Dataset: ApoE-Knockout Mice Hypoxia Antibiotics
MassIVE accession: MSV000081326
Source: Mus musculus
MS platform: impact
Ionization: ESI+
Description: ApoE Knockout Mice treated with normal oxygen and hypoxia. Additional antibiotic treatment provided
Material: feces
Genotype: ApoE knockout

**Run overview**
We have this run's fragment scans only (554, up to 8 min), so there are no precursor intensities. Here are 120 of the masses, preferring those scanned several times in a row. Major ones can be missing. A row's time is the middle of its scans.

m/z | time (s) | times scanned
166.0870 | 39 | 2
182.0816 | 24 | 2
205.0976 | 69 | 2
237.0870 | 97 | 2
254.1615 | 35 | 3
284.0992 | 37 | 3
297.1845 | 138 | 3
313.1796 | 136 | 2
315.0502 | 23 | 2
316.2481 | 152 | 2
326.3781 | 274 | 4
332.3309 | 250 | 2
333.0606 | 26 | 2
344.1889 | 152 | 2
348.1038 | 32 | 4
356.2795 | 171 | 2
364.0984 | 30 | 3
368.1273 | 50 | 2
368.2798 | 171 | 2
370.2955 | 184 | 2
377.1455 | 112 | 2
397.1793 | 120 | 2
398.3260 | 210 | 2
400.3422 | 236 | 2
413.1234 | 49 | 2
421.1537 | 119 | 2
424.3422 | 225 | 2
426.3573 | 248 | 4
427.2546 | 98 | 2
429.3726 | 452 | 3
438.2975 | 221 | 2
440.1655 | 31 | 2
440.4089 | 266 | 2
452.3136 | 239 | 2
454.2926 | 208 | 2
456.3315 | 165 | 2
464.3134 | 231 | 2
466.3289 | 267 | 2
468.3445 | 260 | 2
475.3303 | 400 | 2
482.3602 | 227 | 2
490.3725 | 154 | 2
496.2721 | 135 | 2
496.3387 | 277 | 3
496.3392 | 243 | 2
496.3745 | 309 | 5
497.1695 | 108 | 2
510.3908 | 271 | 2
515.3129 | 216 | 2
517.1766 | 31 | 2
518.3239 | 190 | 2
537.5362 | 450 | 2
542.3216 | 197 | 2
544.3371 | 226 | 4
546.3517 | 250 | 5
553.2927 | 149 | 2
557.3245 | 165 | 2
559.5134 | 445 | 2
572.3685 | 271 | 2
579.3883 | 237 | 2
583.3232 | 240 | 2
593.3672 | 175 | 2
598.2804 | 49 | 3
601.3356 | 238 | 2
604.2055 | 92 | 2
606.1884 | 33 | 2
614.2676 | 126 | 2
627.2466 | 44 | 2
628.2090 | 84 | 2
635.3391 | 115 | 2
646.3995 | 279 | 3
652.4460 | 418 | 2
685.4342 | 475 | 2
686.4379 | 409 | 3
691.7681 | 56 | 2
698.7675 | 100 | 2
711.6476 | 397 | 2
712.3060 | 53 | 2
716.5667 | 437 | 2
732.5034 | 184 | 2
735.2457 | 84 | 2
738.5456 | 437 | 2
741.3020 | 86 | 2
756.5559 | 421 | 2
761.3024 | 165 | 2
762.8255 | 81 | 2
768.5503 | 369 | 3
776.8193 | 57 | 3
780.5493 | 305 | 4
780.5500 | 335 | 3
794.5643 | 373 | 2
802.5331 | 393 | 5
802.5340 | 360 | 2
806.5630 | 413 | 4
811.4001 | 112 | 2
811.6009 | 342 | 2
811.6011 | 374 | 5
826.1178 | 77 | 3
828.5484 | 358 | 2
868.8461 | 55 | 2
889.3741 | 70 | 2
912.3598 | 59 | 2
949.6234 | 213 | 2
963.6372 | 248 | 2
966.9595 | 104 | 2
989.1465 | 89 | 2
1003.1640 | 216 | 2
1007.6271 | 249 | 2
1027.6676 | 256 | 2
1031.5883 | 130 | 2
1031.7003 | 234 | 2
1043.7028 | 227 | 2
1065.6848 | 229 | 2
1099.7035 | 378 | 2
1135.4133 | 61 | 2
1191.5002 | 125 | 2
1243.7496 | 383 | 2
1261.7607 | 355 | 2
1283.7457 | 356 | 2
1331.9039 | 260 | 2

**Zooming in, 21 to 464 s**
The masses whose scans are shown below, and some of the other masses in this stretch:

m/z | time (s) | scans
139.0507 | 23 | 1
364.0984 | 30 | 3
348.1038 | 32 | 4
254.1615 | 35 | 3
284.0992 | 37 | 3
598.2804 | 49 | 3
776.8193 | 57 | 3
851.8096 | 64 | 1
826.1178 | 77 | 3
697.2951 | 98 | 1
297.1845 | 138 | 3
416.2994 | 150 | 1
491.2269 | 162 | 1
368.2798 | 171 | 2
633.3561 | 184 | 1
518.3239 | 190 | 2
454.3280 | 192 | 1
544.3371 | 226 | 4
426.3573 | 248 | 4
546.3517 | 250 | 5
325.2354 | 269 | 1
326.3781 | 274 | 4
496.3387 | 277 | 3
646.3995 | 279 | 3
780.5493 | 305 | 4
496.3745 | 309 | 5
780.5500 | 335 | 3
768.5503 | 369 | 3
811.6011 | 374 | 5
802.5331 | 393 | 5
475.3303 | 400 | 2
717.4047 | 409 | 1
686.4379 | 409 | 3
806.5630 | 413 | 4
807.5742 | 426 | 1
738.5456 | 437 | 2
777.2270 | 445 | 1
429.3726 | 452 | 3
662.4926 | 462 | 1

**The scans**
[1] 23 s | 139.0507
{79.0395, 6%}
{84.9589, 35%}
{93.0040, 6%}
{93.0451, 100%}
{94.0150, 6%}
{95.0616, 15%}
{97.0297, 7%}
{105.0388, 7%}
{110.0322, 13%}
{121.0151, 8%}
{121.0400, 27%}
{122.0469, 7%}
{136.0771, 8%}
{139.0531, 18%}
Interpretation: Mass differences fit H2O to 121.0400, CO2 to 95.0616, CH2O2 to 93.0451. Likely Urocanic acid, O=C(O)C=Cc1cnc[nH]1 (C6H6N2O2, [M+H]+). This scan alone may not settle the call. (p = 0.74).
Candidates for C6H6N2O2 [M+H]+, with the chance of each: Urocanic acid, O=C(O)C=Cc1cnc[nH]1 74%; 2-(1H-pyrimidin-6-ylidene)acetic acid, O=C(O)C=C1C=CN=CN1 5%; not listed 21%

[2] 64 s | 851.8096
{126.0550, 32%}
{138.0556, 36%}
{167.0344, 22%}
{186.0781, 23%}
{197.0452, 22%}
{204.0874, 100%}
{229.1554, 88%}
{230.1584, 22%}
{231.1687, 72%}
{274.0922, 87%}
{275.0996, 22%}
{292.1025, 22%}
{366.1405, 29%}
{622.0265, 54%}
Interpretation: Fragments with one fitting formula: 138.0556 C7H8NO2+. No confident formula. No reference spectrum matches.

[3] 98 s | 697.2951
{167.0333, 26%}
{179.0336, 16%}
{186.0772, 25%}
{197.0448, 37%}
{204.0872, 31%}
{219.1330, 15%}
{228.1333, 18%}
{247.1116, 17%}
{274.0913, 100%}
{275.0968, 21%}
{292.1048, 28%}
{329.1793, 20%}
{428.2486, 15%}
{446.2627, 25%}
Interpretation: No confident formula. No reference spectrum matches.

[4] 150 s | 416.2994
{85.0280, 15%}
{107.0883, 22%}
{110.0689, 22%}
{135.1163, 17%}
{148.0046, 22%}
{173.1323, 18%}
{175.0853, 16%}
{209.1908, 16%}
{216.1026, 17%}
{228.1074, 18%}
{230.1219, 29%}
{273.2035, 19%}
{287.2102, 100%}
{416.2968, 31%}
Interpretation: Best ion formula, uncertain: C22H42NO6+. This scan alone may not settle the call.

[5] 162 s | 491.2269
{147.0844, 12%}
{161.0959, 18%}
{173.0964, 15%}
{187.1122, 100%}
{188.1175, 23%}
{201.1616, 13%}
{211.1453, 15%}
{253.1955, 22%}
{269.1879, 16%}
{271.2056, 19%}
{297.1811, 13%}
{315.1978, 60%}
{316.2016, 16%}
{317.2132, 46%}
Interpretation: Composition C26H35O9+; not identified further. This scan alone may not settle the call.

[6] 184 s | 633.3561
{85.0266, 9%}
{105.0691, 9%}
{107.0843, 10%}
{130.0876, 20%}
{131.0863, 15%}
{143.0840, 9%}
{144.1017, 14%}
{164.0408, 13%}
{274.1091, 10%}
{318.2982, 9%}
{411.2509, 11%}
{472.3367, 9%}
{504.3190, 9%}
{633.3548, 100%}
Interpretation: Fragments with one fitting formula: 131.0863 C10H11+, 105.0691 C8H9+. No confident formula. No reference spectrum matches.

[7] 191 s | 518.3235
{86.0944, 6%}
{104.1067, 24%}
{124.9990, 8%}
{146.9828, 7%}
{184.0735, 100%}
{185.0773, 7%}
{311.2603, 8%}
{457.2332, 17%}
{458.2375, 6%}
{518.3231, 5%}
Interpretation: Ion C26H49NO7P+, likely [M+H]+ of C26H48NO7P; structure open. (p = 0.83) Likely class: Glycerophospholipids.

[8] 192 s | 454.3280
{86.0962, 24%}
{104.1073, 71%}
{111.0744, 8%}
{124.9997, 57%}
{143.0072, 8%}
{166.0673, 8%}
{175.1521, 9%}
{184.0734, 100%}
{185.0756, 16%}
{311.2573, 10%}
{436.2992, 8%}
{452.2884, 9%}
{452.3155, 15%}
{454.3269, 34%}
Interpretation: Likely the lipid LPC O-14:0 (C22H48NO6P, [M+H]+). (p = 0.74)

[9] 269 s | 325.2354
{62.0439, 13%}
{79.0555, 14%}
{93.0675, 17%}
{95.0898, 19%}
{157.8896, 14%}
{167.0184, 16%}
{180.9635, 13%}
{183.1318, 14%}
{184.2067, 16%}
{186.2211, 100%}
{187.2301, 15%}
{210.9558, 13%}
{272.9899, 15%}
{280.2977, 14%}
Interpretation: Composition C19H33O4+; not identified further. This scan alone may not settle the call. Some main peaks are unassigned, so the spectrum may be mixed.

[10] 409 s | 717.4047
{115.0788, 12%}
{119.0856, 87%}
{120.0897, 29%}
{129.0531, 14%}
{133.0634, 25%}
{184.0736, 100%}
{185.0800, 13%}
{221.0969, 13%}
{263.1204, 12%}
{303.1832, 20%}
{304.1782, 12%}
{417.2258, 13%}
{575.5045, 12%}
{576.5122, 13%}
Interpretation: Fragments with one fitting formula: 119.0856 C9H11+. No confident formula. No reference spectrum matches.

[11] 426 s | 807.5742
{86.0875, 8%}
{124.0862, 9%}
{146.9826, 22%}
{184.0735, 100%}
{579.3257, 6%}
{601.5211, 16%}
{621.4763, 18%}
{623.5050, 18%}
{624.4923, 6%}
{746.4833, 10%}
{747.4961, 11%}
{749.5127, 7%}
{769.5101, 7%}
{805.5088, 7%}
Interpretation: A weak lead: PC 38:6, C46H80NO8P, [M+H]+. The selected precursor is its M+1 isotope peak. (p = 0.60)

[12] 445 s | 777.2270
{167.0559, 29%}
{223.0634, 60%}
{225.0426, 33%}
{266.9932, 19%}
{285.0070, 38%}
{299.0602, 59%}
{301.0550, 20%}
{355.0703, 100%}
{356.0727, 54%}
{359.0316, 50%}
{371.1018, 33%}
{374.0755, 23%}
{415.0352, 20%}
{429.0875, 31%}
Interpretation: Reads as siloxane background ion. (p = 0.95)

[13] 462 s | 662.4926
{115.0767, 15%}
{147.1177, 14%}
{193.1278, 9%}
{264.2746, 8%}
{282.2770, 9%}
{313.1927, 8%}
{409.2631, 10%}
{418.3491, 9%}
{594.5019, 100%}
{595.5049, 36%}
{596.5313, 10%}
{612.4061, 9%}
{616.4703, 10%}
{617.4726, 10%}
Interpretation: Mass differences fit CH3NO to 617.4726. Fragments with one fitting formula: 147.1177 C11H15+. No confident formula. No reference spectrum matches.

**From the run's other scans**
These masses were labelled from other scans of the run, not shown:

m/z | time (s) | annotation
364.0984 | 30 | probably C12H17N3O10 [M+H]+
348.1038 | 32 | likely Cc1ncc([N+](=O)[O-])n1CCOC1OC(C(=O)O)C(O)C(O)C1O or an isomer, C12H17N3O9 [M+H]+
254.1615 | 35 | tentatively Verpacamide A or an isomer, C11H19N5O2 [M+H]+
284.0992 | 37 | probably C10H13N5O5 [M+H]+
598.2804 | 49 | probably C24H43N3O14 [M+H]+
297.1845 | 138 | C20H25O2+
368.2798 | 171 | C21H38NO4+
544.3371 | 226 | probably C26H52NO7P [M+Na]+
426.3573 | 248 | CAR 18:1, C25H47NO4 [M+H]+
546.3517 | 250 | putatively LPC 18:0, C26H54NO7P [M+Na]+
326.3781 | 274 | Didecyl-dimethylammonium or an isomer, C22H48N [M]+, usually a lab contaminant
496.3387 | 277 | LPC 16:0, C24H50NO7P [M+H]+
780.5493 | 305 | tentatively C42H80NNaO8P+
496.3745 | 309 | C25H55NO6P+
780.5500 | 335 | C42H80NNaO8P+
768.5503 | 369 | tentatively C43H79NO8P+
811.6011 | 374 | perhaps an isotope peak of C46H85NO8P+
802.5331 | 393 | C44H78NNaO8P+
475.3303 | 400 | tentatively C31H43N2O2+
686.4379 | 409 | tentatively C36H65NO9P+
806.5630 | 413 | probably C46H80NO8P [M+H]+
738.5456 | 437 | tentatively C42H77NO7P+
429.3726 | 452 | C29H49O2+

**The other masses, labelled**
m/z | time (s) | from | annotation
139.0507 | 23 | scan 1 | likely Urocanic acid, C6H6N2O2 [M+H]+
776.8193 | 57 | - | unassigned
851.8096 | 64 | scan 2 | unassigned
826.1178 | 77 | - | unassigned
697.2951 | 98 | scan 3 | unassigned
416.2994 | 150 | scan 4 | tentatively C22H42NO6+
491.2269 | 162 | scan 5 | probably C26H35O9+
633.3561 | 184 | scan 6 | unassigned
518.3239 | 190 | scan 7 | probably C26H48NO7P [M+H]+
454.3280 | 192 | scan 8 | likely LPC O-14:0, C22H48NO6P [M+H]+
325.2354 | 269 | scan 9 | probably C19H33O4+ (the spectrum may be mixed)
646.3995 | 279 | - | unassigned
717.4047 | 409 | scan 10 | unassigned
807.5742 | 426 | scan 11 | perhaps an isotope peak of C46H81NO8P+
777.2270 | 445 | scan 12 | probably a siloxane background ion
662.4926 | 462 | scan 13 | unassigned